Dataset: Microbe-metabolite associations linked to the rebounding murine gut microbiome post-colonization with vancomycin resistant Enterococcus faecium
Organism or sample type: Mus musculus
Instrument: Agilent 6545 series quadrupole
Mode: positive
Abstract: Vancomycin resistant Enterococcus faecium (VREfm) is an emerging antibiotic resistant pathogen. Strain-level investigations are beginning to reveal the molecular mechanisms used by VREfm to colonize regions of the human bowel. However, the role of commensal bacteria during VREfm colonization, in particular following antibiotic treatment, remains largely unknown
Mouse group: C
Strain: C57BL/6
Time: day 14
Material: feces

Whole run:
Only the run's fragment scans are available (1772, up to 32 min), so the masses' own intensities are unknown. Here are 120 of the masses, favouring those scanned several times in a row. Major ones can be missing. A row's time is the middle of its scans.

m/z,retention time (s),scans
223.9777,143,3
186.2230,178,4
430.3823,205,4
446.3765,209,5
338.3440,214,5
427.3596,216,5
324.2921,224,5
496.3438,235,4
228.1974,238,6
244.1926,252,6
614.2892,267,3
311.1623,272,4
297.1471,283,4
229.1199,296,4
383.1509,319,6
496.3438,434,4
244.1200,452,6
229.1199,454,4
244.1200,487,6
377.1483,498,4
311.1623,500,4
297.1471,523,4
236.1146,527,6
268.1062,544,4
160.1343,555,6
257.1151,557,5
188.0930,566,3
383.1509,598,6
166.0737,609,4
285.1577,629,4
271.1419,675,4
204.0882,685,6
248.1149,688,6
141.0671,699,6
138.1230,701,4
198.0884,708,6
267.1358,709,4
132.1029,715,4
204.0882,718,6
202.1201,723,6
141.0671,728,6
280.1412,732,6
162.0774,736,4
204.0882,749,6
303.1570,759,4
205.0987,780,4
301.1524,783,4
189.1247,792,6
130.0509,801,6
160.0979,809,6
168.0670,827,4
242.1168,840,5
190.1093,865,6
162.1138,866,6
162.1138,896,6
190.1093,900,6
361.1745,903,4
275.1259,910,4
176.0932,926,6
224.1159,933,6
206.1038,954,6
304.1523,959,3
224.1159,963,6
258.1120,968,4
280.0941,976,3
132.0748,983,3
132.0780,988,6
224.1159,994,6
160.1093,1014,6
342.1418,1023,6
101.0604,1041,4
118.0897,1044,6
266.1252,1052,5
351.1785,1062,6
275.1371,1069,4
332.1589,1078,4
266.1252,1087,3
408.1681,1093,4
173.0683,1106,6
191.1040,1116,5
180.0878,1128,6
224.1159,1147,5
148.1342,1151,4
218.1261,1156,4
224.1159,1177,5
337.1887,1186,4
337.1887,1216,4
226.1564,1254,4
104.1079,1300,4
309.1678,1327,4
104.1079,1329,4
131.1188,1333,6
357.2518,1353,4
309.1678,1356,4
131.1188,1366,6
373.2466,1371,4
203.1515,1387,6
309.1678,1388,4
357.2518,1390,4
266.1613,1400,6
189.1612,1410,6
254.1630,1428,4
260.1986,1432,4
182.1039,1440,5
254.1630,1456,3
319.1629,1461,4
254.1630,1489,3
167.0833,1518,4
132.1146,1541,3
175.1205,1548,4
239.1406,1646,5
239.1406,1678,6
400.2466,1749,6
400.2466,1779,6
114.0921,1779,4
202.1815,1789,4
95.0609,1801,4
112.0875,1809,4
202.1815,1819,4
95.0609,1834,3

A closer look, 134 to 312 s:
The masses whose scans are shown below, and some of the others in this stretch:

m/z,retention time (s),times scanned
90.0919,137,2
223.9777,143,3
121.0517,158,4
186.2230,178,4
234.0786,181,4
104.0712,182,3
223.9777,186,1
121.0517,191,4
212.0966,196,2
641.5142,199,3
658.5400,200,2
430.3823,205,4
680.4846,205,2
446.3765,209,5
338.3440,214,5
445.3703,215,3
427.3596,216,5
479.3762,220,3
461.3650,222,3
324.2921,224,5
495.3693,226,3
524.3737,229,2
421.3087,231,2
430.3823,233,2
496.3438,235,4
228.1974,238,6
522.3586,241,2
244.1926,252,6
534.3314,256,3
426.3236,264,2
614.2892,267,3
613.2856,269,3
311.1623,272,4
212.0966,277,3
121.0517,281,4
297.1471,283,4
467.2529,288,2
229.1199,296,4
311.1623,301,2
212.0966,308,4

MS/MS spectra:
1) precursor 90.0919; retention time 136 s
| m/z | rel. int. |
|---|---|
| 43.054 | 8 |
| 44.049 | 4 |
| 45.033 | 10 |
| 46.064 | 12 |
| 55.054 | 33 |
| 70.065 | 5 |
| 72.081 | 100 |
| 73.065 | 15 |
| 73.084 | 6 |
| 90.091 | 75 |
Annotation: Likely formula C4H11NO ([M+H]+, ion C4H12NO+).
Candidates for C4H11NO [M+H]+, with the chance of each:
  40% Dimethylethanolamine, CN(C)CCO
  9% 4-Amino-1-butanol, NCCCCO
  4% 3-aminobutan-2-ol, CC(N)C(C)O
  47% none of these
Annotated peaks:
  43.054: C3H7+ (CH5NO lost)
  44.049: C2H6N+ (C2H6O lost)
  45.033: C2H5O+ (C2H7N lost)
  46.064: C2H8N+ (C2H4O lost)
  55.054: C4H7+ (H2O + NH3 lost)
  72.081: C4H10N+ (H2O lost)
  73.065: C4H9O+ (NH3 lost)
  90.091: precursor

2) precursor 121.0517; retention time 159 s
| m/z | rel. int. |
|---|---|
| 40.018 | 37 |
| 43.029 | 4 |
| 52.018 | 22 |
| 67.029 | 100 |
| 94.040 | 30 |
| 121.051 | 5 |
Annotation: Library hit: Purine; C5H4N4; [M+H]+; c1ncc2nc[nH]c2n1.
Annotated peaks:
  40.018: C2H2N+ (C3H3N3 lost)
  52.018: C3H2N+ (C2H3N3 lost)
  67.029: C3H3N2+ (C2H2N2 lost)
  94.040: C4H4N3+ (HCN lost)
  121.051: precursor

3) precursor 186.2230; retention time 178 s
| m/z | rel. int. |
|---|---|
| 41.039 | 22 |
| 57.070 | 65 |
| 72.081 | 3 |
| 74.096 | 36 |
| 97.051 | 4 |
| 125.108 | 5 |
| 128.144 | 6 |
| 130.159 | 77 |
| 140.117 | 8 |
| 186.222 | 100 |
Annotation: The ion is C12H28N+.
Annotated peaks:
  41.039: C3H5+
  57.070: C4H9+
  72.081: C4H10N+
  74.096: C4H12N+
  128.144: C8H18N+ (C4H10 lost)
  130.159: C8H20N+ (C4H8 lost)
  186.222: precursor

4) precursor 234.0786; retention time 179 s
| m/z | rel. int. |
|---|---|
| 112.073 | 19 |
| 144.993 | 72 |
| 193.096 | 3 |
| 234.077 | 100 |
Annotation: Likely formula C7H17NO4S ([M+Na]+, ion C7H17NNaO4S+).
Candidates for C7H17NO4S [M+Na]+, with the chance of each:
  32% C[N+](C)(CCO)CCCS(=O)(=O)[O-]
  68% none of these
Annotated peaks:
  112.073: C4H11NNaO+
  144.993: C3H6NaO3S+ (C4H11NO lost)
  234.077: precursor

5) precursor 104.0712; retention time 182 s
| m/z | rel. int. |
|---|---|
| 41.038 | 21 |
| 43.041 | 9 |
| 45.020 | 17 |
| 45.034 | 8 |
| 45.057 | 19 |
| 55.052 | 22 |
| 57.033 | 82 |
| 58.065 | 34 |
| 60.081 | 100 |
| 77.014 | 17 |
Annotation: [M+H]+ of C4H9NO2; a weak lead is 3-aminoisobutanoic acid, CC(CN)C(=O)O or something close to it.
Candidates for C4H9NO2 [M+H]+, with the chance of each:
  24% 3-aminoisobutanoic acid, CC(CN)C(=O)O
  76% none of these
Annotated peaks:
  41.038: C3H5+ (CH5NO2 lost)
  45.034: C2H5O+ (C2H5NO lost)
  57.033: C3H5O+ (CH5NO lost)
  58.065: C3H8N+ (CH2O2 lost)
  60.081: C3H10N+ (CO2 lost)

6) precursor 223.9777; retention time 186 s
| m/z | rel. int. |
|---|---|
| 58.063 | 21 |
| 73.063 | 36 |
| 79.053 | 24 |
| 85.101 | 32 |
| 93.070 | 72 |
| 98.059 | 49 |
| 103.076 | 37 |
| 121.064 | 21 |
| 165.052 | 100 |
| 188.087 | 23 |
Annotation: Not annotated.

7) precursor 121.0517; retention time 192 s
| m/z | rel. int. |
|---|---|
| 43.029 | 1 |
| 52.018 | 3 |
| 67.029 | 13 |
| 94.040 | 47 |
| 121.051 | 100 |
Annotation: Likely Purine, c1ncc2nc[nH]c2n1 (C5H4N4, [M+H]+).
Candidates for C5H4N4 [M+H]+, with the chance of each:
  86% Purine, c1ncc2nc[nH]c2n1
  14% none of these
Annotated peaks:
  52.018: C3H2N+ (C2H3N3 lost)
  67.029: C3H3N2+ (C2H2N2 lost)
  94.040: C4H4N3+ (HCN lost)
  121.051: precursor

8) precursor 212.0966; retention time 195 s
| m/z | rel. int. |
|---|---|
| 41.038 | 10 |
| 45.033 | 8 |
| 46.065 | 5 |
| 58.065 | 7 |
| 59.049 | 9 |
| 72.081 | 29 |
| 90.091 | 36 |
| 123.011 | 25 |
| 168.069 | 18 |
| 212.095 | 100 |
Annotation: The ion is C7H18NO4S+.
Annotated peaks:
  41.038: C3H5+
  45.033: C2H5O+
  46.065: C2H8N+
  58.065: C3H8N+
  59.049: C3H7O+
  72.081: C4H10N+
  90.091: C4H12NO+
  123.011: C3H7O3S+ (C4H11NO lost)
  168.069: C5H14NO3S+ (C2H4O lost)
  212.095: precursor

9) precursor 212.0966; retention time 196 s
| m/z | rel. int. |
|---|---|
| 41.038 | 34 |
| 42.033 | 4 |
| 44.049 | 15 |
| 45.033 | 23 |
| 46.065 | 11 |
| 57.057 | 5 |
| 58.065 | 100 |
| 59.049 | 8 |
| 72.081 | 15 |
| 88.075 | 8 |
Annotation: Likely C[N+](C)(CCO)CCCS(=O)(=O)[O-] (C7H18NO4S, [M]+).
Candidates for C7H17NO4S [M]+, with the chance of each:
  81% C[N+](C)(CCO)CCCS(=O)(=O)[O-]
  19% none of these
Annotated peaks:
  41.038: C3H5+
  44.049: C2H6N+
  45.033: C2H5O+
  46.065: C2H8N+
  58.065: C3H8N+ dimethyliminium
  59.049: C3H7O+
  72.081: C4H10N+
  88.075: C4H10NO+

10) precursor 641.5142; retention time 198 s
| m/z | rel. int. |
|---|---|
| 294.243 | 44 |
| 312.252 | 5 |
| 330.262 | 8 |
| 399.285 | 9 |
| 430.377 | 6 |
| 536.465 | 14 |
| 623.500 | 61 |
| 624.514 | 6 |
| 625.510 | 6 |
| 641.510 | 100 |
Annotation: [M+H]+ of C36H68N2O7; a weak lead is CC(C)CCCCCCCCCCCC(=O)OC(CCCCCCCCCCC(C)C)CC(=O)NCC(=O)NC(CO)C(=O)O or something close to it.
Candidates for C36H68N2O7 [M+H]+, with the chance of each:
  21% CC(C)CCCCCCCCCCCC(=O)OC(CCCCCCCCCCC(C)C)CC(=O)NCC(=O)NC(CO)C(=O)O
  5% NAGlySer 15:0/16:0, CCCCCCCCCCCCCCC(=O)OC(CCCCCCCC)CCCCCCC(=O)NCC(=O)NC(CO)C(=O)O
  4% Topostin D (D640), CCCCCCCCCCCCCC(CC(=O)NCC(=O)NC(CO)C(=O)O)OC(=O)CCCCCCCCCCCC(C)C
  70% none of these
Annotated peaks:
  294.243: C18H32NO2+
  312.252: C18H34NO3+
  399.285: C21H39N2O5+
  536.465: C33H62NO4+
  623.500: C36H67N2O6+ (H2O lost)
  641.510: precursor

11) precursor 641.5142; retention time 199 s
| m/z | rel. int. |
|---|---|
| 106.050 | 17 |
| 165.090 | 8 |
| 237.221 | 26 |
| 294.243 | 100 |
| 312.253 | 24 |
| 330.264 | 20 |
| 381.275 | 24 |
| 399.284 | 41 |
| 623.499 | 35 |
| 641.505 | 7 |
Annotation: Likely formula C36H68N2O7 ([M+H]+, ion C36H69N2O7+). Class: Carboxylic acids and derivatives.
Candidates for C36H68N2O7 [M+H]+, with the chance of each:
  14% Topostin D (D640), CCCCCCCCCCCCCC(CC(=O)NCC(=O)NC(CO)C(=O)O)OC(=O)CCCCCCCCCCCC(C)C
  14% CC(C)CCCCCCCCCCCC(=O)OC(CCCCCCCCCCC(C)C)CC(=O)NCC(=O)NC(CO)C(=O)O
  4% NAGlySer 15:0/16:0, CCCCCCCCCCCCCCC(=O)OC(CCCCCCCC)CCCCCCC(=O)NCC(=O)NC(CO)C(=O)O
  68% none of these
Annotated peaks:
  106.050: C3H8NO3+
  165.090: C10H13O2+
  237.221: C16H29O+
  294.243: C18H32NO2+
  312.253: C18H34NO3+
  330.264: C18H36NO4+
  381.275: C21H37N2O4+
  399.284: C21H39N2O5+
  623.499: C36H67N2O6+ (H2O lost)
  641.505: precursor

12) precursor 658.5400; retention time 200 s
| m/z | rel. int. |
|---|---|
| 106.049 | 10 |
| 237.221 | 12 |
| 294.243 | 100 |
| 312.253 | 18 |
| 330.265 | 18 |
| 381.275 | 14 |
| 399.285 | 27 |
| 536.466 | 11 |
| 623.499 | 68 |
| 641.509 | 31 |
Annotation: Elutes with scan 10, and the two masses fit one molecule, C36H68N2O7, as [M+H]+ there and [M+NH4]+ here. So this ion is probably C36H72N3O7+.
Candidates for C36H68N2O7 [M+NH4]+, with the chance of each:
  16% CC(C)CCCCCCCCCCCC(=O)OC(CCCCCCCCCCC(C)C)CC(=O)NCC(=O)NC(CO)C(=O)O
  12% NAGlySer 15:0/16:0, CCCCCCCCCCCCCCC(=O)OC(CCCCCCCC)CCCCCCC(=O)NCC(=O)NC(CO)C(=O)O
  8% Topostin D (D640), CCCCCCCCCCCCCC(CC(=O)NCC(=O)NC(CO)C(=O)O)OC(=O)CCCCCCCCCCCC(C)C
  64% none of these
Annotated peaks:
  106.049: C3H8NO3+
  237.221: C16H29O+
  294.243: C18H32NO2+
  312.253: C18H34NO3+
  330.265: C18H36NO4+
  399.285: C21H39N2O5+
  536.466: C33H62NO4+
  623.499: C36H67N2O6+ (H2O + NH3 lost)
  641.509: C36H69N2O7+ (NH3 lost)

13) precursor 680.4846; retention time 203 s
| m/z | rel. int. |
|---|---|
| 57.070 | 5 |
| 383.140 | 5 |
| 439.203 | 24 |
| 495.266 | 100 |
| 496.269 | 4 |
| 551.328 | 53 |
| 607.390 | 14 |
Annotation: Likely Tris(2,4-di-tert-butylphenyl)phosphate, CC(C)(C)c1ccc(OP(=O)(Oc2ccc(C(C)(C)C)cc2C(C)(C)C)Oc2ccc(C(C)(C)C)cc2C(C)(C)C)c(C(C)(C)C)c1 (C42H63O4P, [M+NH4]+).
Candidates for C42H63O4P [M+NH4]+, with the chance of each:
  84% Tris(2,4-di-tert-butylphenyl)phosphate, CC(C)(C)c1ccc(OP(=O)(Oc2ccc(C(C)(C)C)cc2C(C)(C)C)Oc2ccc(C(C)(C)C)cc2C(C)(C)C)c(C(C)(C)C)c1
  16% none of these
Annotated peaks:
  57.070: C4H9+
  383.140: C22H24O4P+
  439.203: C26H32O4P+
  495.266: C30H40O4P+
  551.328: C34H48O4P+
  607.390: C38H56O4P+ (C4H11N lost)

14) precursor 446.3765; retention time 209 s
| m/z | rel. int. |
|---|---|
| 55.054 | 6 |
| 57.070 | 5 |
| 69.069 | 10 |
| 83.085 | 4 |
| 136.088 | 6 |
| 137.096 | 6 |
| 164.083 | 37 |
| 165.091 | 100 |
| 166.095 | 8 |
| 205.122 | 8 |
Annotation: Low-mass fragments fit 137.096 C9H13O+, 69.069 C5H9+, 57.070 C4H9+, 55.054 C4H7+.

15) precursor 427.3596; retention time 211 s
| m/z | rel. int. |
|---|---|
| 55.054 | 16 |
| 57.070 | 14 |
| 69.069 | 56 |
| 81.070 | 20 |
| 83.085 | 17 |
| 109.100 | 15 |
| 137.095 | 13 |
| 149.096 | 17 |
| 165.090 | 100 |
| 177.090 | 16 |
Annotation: Likely formula C29H46O2 ([M+H]+, ion C29H47O2+).
Candidates for C29H46O2 [M+H]+, with the chance of each:
  49% CC(C)=CCCC(C)=CCCC(C)CCCC1(C)CCc2c(C)c(O)c(C)c(C)c2O1
  51% none of these
Annotated peaks:
  55.054: C4H7+
  57.070: C4H9+
  69.069: C5H9+
  81.070: C6H9+
  83.085: C6H11+
  109.100: C8H13+
  137.095: C9H13O+
  149.096: C10H13O+
  165.090: C10H13O2+
  177.090: C11H13O2+

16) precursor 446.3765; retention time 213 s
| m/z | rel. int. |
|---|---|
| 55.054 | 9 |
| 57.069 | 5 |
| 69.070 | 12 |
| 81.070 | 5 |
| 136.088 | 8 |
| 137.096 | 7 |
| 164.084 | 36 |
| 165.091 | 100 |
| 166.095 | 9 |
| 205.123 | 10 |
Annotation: Low-mass fragments fit 165.091 C10H13O2+, 137.096 C9H13O+, 81.070 C6H9+, 69.070 C5H9+, 55.054 C4H7+.

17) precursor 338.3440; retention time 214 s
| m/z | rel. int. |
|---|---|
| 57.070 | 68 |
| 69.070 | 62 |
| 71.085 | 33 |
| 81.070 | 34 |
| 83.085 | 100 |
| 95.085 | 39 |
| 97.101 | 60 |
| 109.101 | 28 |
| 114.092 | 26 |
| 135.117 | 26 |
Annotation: Likely formula C22H43NO ([M+H]+, ion C22H44NO+).
Annotated peaks:
  57.070: C4H9+
  69.070: C5H9+
  71.085: C5H11+
  81.070: C6H9+
  83.085: C6H11+
  95.085: C7H11+
  97.101: C7H13+
  109.101: C8H13+
  114.092: C6H12NO+
  135.117: C10H15+

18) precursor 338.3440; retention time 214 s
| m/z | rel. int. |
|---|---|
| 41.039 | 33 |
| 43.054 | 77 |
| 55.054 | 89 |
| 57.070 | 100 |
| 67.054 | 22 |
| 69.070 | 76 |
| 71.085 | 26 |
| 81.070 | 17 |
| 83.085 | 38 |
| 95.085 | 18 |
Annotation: A weak lead: FA 22:1 amide, C22H43NO, [M+H]+.
Annotated peaks:
  41.039: C3H5+
  43.054: C3H7+
  55.054: C4H7+
  57.070: C4H9+
  67.054: C5H7+
  69.070: C5H9+
  71.085: C5H11+
  81.070: C6H9+
  83.085: C6H11+
  95.085: C7H11+

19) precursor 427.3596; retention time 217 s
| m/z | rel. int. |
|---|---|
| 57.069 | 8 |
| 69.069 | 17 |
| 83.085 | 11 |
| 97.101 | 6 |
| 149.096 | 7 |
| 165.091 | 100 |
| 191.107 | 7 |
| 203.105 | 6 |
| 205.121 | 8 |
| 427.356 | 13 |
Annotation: Likely formula C29H46O2 ([M+H]+, ion C29H47O2+).
Candidates for C29H46O2 [M+H]+, with the chance of each:
  49% CC(C)=CCCC(C)=CCCC(C)CCCC1(C)CCc2c(C)c(O)c(C)c(C)c2O1
  51% none of these
Annotated peaks:
  57.069: C4H9+
  69.069: C5H9+
  83.085: C6H11+
  97.101: C7H13+
  149.096: C10H13O+
  165.091: C10H13O2+
  191.107: C12H15O2+
  205.121: C13H17O2+
  427.356: precursor

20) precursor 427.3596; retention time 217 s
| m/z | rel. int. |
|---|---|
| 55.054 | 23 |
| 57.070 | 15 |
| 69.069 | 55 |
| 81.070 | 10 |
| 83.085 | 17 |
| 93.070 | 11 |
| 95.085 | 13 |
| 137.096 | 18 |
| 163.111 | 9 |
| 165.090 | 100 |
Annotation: Likely formula C29H46O2 ([M+H]+, ion C29H47O2+).
Candidates for C29H46O2 [M+H]+, with the chance of each:
  49% CC(C)=CCCC(C)=CCCC(C)CCCC1(C)CCc2c(C)c(O)c(C)c(C)c2O1
  51% none of these
Annotated peaks:
  55.054: C4H7+
  57.070: C4H9+
  69.069: C5H9+
  81.070: C6H9+
  83.085: C6H11+
  93.070: C7H9+
  95.085: C7H11+
  137.096: C9H13O+
  163.111: C11H15O+
  165.090: C10H13O2+

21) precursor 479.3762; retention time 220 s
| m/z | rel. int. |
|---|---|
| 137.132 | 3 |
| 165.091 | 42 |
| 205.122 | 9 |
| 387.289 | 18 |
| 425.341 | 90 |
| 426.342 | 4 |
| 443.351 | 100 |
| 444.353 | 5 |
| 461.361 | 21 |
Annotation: [M+H]+ of C29H50O5; a weak lead is Cc1c(C)c2c(c(C)c1O)CCC(C)(CCCC(C)CCCC(C)(O)CCC(O)C(C)(C)O)O2 or something close to it. Class: Prenol lipids.
Candidates for C29H50O5 [M+H]+, with the chance of each:
  18% Cc1c(C)c2c(c(C)c1O)CCC(C)(CCCC(C)CCCC(C)(O)CCC(O)C(C)(C)O)O2
  10% Cc1c(C)c2c(c(C)c1O)CCC(C)(CCCC(CO)CCCC(CO)CCCC(C)CO)O2
  10% CCC(O)C(O)CCC(C)(O)CCCC(C)CCCC1(C)CCc2c(C)c(O)c(C)c(C)c2O1
  62% none of these
Annotated peaks:
  165.091: C10H13O2+
  205.122: C13H17O2+
  425.341: C29H45O2+ (3 H2O lost)
  443.351: C29H47O3+ (2 H2O lost)
  461.361: C29H49O4+ (H2O lost)

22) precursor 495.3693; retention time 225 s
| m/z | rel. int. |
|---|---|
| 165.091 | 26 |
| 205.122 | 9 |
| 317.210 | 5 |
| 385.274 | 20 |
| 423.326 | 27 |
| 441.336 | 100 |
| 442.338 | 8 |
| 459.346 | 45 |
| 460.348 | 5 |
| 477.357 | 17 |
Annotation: Likely formula C29H50O6 ([M+H]+, ion C29H51O6+). This scan alone may not settle the call.
Annotated peaks:
  165.091: C10H13O2+
  205.122: C13H17O2+
  423.326: C29H43O2+
  441.336: C29H45O3+ (3 H2O lost)
  459.346: C29H47O4+ (2 H2O lost)
  477.357: C29H49O5+ (H2O lost)

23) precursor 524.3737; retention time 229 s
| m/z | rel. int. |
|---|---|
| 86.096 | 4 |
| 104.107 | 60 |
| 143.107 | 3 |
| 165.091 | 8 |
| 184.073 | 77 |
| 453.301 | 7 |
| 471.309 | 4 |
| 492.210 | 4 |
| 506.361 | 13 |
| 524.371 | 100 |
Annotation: lysophosphatidylcholine; LPC 18:0; C26H54NO7P; [M+H]+.
Annotated peaks:
  86.096: C5H12N+
  104.107: C5H14NO+
  165.091: C10H13O2+
  184.073: C5H15NO4P+
  506.361: C26H53NO6P+ (H2O lost)
  524.371: precursor

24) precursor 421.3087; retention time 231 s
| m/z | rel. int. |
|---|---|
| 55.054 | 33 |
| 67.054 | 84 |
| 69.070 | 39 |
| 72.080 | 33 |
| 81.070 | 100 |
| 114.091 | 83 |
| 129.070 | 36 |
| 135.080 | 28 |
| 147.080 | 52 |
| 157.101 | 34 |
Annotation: Likely formula C24H40N2O4 ([M+H]+, ion C24H41N2O4+). This scan alone may not settle the call.
Annotated peaks:
  55.054: C4H7+
  67.054: C5H7+
  69.070: C5H9+
  72.080: C4H10N+
  81.070: C6H9+
  114.091: C6H12NO+
  129.070: C10H9+
  135.080: C9H11O+
  147.080: C10H11O+
  157.101: C12H13+

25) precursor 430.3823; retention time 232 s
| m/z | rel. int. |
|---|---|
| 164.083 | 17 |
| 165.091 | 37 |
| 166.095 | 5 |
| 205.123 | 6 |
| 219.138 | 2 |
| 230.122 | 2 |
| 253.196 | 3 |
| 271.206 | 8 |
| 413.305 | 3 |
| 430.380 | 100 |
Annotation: Low-mass fragments fit 165.091 C10H13O2+.

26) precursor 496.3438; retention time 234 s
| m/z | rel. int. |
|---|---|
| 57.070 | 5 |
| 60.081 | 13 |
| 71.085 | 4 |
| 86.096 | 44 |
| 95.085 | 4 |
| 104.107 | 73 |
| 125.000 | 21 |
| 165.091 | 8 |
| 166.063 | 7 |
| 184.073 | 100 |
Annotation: LPC 16:0, C24H50NO7P, [M+H]+; lysophosphatidylcholine by its class-specific fragments. The spectrum gives chain length, not branching or attachment site.
Annotated peaks:
  57.070: C4H9+
  60.081: C3H10N+
  86.096: C5H12N+
  95.085: C7H11+
  104.107: C5H14NO+
  125.000: C2H6O4P+
  165.091: C10H13O2+
  166.063: C5H13NO3P+
  184.073: C5H15NO4P+

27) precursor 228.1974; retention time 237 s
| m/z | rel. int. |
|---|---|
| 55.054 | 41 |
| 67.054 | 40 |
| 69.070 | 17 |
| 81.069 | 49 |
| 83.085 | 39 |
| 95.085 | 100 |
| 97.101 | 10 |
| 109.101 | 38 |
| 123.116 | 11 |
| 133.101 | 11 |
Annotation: The ion is C13H26NO2+.
Annotated peaks:
  55.054: C4H7+
  67.054: C5H7+
  69.070: C5H9+
  81.069: C6H9+
  83.085: C6H11+
  95.085: C7H11+
  97.101: C7H13+
  109.101: C8H13+
  123.116: C9H15+
  133.101: C10H13+

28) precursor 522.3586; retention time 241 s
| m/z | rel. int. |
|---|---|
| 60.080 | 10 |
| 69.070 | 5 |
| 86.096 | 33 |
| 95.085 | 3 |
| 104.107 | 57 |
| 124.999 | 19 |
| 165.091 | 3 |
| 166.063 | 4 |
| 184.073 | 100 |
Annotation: [M+H]+ of LPC 18:1, C26H52NO7P (rule-based lipid annotation).
Annotated peaks:
  60.080: C3H10N+
  69.070: C5H9+
  86.096: C5H12N+
  104.107: C5H14NO+
  124.999: C2H6O4P+
  166.063: C5H13NO3P+
  184.073: C5H15NO4P+

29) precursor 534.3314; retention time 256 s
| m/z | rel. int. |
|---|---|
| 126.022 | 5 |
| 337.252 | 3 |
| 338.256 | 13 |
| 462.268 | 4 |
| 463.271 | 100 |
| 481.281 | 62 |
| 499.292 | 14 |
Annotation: Tentative composition C26H48NO10+. This scan alone may not settle the call.

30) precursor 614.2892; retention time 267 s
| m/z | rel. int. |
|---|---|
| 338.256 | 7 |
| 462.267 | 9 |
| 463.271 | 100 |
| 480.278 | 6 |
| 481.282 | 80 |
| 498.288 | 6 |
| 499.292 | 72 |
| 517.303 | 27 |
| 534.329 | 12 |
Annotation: Likely formula C26H45NO10S2 ([M+NH4]+, ion C26H49N2O10S2+). The selected precursor is its M+1 isotope peak.

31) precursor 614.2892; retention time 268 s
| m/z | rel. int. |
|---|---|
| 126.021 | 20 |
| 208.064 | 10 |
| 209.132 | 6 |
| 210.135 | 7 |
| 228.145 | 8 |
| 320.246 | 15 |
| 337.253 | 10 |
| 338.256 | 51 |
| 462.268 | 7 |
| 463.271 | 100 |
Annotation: [M+NH4]+ of C26H45NO10S2; a weak lead is 3-Sulfocholyltaurine, CC(CCC(=O)NCCS(=O)(=O)O)C1CCC2C3C(O)CC4CC(OS(=O)(=O)O)CCC4(C)C3CC(O)C12C or something close to it. Class: Steroids and steroid derivatives. The selected precursor is its M+1 isotope peak.

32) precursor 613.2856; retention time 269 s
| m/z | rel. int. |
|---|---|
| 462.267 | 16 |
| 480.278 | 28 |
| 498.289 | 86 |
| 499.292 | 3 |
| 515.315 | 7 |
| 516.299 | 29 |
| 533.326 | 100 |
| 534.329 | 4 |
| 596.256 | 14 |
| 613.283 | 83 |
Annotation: [M+NH4]+ of C26H45NO10S2; a weak lead is 3-Sulfocholyltaurine, CC(CCC(=O)NCCS(=O)(=O)O)C1CCC2C3C(O)CC4CC(OS(=O)(=O)O)CCC4(C)C3CC(O)C12C or something close to it.
Candidates for C26H45NO10S2 [M+NH4]+, with the chance of each:
  12% 3-Sulfocholyltaurine, CC(CCC(=O)NCCS(=O)(=O)O)C1CCC2C3C(O)CC4CC(OS(=O)(=O)O)CCC4(C)C3CC(O)C12C
  10% CC(CCC(=O)NCCS(=O)(=O)O)C1CCC2C3C(OS(=O)(=O)O)CC4CC(O)CCC4(C)C3CC(O)C12C
  4% CC(CCC(=O)NCCS(=O)(=O)O)C1CCC2C3C(OS(=O)(=O)O)C(O)C4CC(O)CCC4(C)C3CCC12C
  74% none of these
Annotated peaks:
  515.315: C26H47N2O6S+ (H2O4S lost)
  516.299: C26H46NO7S+ (H3NO3S lost)
  533.326: C26H49N2O7S+ (SO3 lost)
  596.256: C26H46NO10S2+ (NH3 lost)
  613.283: precursor

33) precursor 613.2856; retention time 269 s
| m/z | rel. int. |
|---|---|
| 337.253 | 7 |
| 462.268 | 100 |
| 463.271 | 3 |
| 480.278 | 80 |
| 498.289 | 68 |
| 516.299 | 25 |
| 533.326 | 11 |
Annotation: The ion is C26H49N2O10S2+.

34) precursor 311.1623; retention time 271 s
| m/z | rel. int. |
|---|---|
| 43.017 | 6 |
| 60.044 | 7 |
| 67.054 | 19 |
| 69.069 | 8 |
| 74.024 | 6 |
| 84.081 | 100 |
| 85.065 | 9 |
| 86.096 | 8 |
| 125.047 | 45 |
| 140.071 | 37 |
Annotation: Likely formula C15H22N2O5 ([M+H]+, ion C15H23N2O5+).
Candidates for C15H22N2O5 [M+H]+, with the chance of each:
  10% COc1c(C)n(CCCCC(NC(C)=O)C(=O)O)ccc1=O (in silico)
  3% COc1cn(CCCCC(NC(C)=O)C(=O)O)c(C)cc1=O (in silico)
  87% none of these
Annotated peaks:
  43.017: C2H3O+
  60.044: C2H6NO+
  67.054: C5H7+
  69.069: C5H9+
  74.024: C2H4NO2+
  84.081: C5H10N+
  85.065: C5H9O+
  86.096: C5H12N+
  125.047: C6H7NO2+•
  140.071: C7H10NO2+

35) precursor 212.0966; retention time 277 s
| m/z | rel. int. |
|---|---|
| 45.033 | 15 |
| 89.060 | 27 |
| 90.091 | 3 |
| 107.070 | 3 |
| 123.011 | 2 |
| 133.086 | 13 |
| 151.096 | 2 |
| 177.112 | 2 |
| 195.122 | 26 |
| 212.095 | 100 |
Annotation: The ion is C7H18NO4S+.
Annotated peaks:
  45.033: C2H5O+
  89.060: C4H9O2+
  90.091: C4H12NO+
  107.070: C4H11O3+
  123.011: C3H7O3S+ (C4H11NO lost)
  133.086: C6H13O3+ (CH5NOS lost)
  151.096: C6H15O4+ (CH3NS lost)
  212.095: precursor

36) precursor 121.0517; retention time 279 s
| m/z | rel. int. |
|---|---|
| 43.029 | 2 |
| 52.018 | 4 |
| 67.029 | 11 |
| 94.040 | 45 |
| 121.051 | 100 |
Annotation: Likely Purine, c1ncc2nc[nH]c2n1 (C5H4N4, [M+H]+).
Candidates for C5H4N4 [M+H]+, with the chance of each:
  86% Purine, c1ncc2nc[nH]c2n1
  14% none of these
Annotated peaks:
  52.018: C3H2N+ (C2H3N3 lost)
  67.029: C3H3N2+ (C2H2N2 lost)
  94.040: C4H4N3+ (HCN lost)
  121.051: precursor

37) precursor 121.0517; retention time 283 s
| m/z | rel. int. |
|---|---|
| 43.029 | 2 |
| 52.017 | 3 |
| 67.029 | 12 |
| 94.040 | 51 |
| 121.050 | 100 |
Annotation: Likely Purine, c1ncc2nc[nH]c2n1 (C5H4N4, [M+H]+).
Candidates for C5H4N4 [M+H]+, with the chance of each:
  86% Purine, c1ncc2nc[nH]c2n1
  14% none of these
Annotated peaks:
  52.017: C3H2N+ (C2H3N3 lost)
  67.029: C3H3N2+ (C2H2N2 lost)
  94.040: C4H4N3+ (HCN lost)
  121.050: precursor

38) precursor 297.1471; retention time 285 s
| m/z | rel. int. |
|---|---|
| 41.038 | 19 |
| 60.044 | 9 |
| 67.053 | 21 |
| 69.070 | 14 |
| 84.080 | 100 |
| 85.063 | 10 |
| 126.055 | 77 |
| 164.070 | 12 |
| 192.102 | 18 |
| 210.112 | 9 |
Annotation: Tentative composition C14H21N2O5+.
Candidates for C14H20N2O5 [M+H]+, with the chance of each:
  9% CC(=O)NC(CCCCn1cc(O)c(=O)cc1C)C(=O)O (in silico)
  7% CC(=O)NC(CCCCn1ccc(=O)c(O)c1C)C(=O)O (in silico)
  84% none of these
Annotated peaks:
  41.038: C3H5+
  60.044: C2H6NO+
  67.053: C5H7+
  69.070: C5H9+
  84.080: C5H10N+
  126.055: C6H8NO2+
  164.070: C9H10NO2+
  192.102: C11H14NO2+
  210.112: C11H16NO3+ (C3H5NO2 lost)

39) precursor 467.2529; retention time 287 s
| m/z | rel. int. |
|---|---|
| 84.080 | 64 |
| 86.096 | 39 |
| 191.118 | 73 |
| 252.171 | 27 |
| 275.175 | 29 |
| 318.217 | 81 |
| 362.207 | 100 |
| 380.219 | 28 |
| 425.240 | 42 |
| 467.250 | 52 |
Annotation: Tentative composition C22H35N4O7+.
Candidates for C22H34N4O7 [M+H]+, with the chance of each:
  11% CC(=O)NC(CCCCN=c1ccn(CCCCC(NC(C)=O)C(=O)O)c(C)c1O)C(=O)O
  89% none of these
Annotated peaks:
  84.080: C5H10N+
  86.096: C5H12N+
  191.118: C11H15N2O+
  252.171: C15H24O3+•
  275.175: C16H23N2O2+
  318.217: C18H28N3O2+
  362.207: C19H28N3O4+
  425.240: C20H33N4O6+ (C2H2O lost)
  467.250: precursor

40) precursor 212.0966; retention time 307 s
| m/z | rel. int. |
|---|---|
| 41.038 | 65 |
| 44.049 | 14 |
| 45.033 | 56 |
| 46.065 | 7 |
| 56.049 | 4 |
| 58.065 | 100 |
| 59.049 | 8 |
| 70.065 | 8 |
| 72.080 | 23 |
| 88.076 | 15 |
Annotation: Likely C[N+](C)(CCO)CCCS(=O)(=O)[O-] (C7H18NO4S, [M]+).
Candidates for C7H17NO4S [M]+, with the chance of each:
  81% C[N+](C)(CCO)CCCS(=O)(=O)[O-]
  19% none of these
Annotated peaks:
  41.038: C3H5+
  44.049: C2H6N+
  45.033: C2H5O+
  46.065: C2H8N+
  56.049: C3H6N+
  58.065: C3H8N+ dimethyliminium
  59.049: C3H7O+
  70.065: C4H8N+
  72.080: C4H10N+
  88.076: C4H10NO+

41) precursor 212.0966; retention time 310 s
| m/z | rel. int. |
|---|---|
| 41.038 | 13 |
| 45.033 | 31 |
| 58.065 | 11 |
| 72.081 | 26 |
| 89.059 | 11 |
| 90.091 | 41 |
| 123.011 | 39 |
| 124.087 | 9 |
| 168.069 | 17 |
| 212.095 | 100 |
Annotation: The ion is C7H18NO4S+.
Annotated peaks:
  41.038: C3H5+
  45.033: C2H5O+
  58.065: C3H8N+
  72.081: C4H10N+
  89.059: C4H9O2+
  90.091: C4H12NO+
  123.011: C3H7O3S+ (C4H11NO lost)
  168.069: C5H14NO3S+ (C2H4O lost)
  212.095: precursor

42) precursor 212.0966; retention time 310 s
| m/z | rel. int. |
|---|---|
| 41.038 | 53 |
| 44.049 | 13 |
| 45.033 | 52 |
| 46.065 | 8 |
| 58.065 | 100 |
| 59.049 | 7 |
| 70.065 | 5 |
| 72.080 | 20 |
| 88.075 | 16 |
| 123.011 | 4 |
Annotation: Likely C[N+](C)(CCO)CCCS(=O)(=O)[O-] (C7H18NO4S, [M]+).
Candidates for C7H17NO4S [M]+, with the chance of each:
  81% C[N+](C)(CCO)CCCS(=O)(=O)[O-]
  19% none of these
Annotated peaks:
  41.038: C3H5+
  44.049: C2H6N+
  45.033: C2H5O+
  46.065: C2H8N+
  58.065: C3H8N+ dimethyliminium
  59.049: C3H7O+
  70.065: C4H8N+
  72.080: C4H10N+
  88.075: C4H10NO+
  123.011: C3H7O3S+ (C4H11NO lost)

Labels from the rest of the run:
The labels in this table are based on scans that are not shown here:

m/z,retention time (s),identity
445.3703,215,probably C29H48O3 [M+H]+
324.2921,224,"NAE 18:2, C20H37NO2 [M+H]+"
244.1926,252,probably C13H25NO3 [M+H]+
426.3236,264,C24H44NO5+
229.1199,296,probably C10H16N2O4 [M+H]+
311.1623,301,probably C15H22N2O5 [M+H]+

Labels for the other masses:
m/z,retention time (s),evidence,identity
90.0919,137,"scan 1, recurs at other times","probably C4H11NO [M+H]+ (perhaps background, or a peak's tail)"
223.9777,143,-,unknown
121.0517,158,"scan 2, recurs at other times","putatively Purine, C5H4N4 [M+H]+ (perhaps background, or a peak's tail)"
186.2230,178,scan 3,C12H28N+
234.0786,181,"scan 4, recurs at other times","probably C7H17NO4S [M+Na]+ (perhaps background, or a peak's tail)"
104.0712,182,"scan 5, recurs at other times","tentatively 3-aminoisobutanoic acid or an isomer, C4H9NO2 [M+H]+ (perhaps background, or a peak's tail)"
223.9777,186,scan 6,unknown
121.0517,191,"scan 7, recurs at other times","likely Purine, C5H4N4 [M+H]+ (perhaps background, or a peak's tail)"
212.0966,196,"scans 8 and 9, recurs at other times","likely C[N+](C)(CCO)CCCS(=O)(=O)[O-], C7H18NO4S [M]+, usually a lab contaminant (perhaps background, or a peak's tail)"
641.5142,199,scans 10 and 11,"tentatively CC(C)CCCCCCCCCCCC(=O)OC(CCCCCCCCCCC(C)C)CC(=O)NCC(=O)NC(CO)C(=O)O or an isomer, C36H68N2O7 [M+H]+"
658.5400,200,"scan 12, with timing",probably [M+NH4]+ of the molecule that gives 641.5142 (C36H68N2O7)
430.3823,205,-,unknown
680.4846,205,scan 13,"likely Tris(2,4-di-tert-butylphenyl)phosphate, C42H63O4P [M+NH4]+, usually a lab contaminant"
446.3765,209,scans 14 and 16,unknown
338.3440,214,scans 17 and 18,"tentatively FA 22:1 amide, C22H43NO [M+H]+, usually a lab contaminant"
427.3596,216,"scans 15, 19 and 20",probably C29H46O2 [M+H]+
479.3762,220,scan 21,"tentatively Cc1c(C)c2c(c(C)c1O)CCC(C)(CCCC(C)CCCC(C)(O)CCC(O)C(C)(C)O)O2 or an isomer, C29H50O5 [M+H]+"
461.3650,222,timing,probably [M+H-H2O]+ of the molecule that gives 479.3762 (C29H50O5)
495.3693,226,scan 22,probably C29H50O6 [M+H]+
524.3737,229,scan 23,"LPC 18:0, C26H54NO7P [M+H]+"
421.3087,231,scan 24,probably C24H40N2O4 [M+H]+
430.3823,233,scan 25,unknown
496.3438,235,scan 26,"LPC 16:0, C24H50NO7P [M+H]+"
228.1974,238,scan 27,C13H26NO2+
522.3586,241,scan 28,"LPC 18:1, C26H52NO7P [M+H]+"
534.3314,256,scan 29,tentatively C26H48NO10+
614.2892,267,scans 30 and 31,perhaps an isotope peak of C26H49N2O10S2+
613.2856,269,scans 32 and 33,"tentatively 3-Sulfocholyltaurine or an isomer, C26H45NO10S2 [M+NH4]+"
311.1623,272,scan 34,probably C15H22N2O5 [M+H]+
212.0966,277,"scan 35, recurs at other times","C7H18NO4S+ (perhaps background, or a peak's tail)"
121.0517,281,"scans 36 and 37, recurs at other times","likely Purine, C5H4N4 [M+H]+ (perhaps background, or a peak's tail)"
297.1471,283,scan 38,tentatively C14H21N2O5+
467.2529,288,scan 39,tentatively C22H35N4O7+
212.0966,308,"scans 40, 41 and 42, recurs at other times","likely C[N+](C)(CCO)CCCS(=O)(=O)[O-], C7H18NO4S [M]+, usually a lab contaminant (perhaps background, or a peak's tail)"

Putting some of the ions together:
- At 199 s, 2 masses probably come from one molecule, tentatively CC(C)CCCCCCCCCCCC(=O)OC(CCCCCCCCCCC(C)C)CC(=O)NCC(=O)NC(CO)C(=O)O or an isomer (C36H68N2O7): 641.5142 [M+H]+ and 658.5400 [M+NH4]+.
- At 220 s, 2 masses probably come from one molecule, tentatively Cc1c(C)c2c(c(C)c1O)CCC(C)(CCCC(C)CCCC(C)(O)CCC(O)C(C)(C)O)O2 or an isomer (C29H50O5): 479.3762 [M+H]+ and 461.3650 [M+H-H2O]+.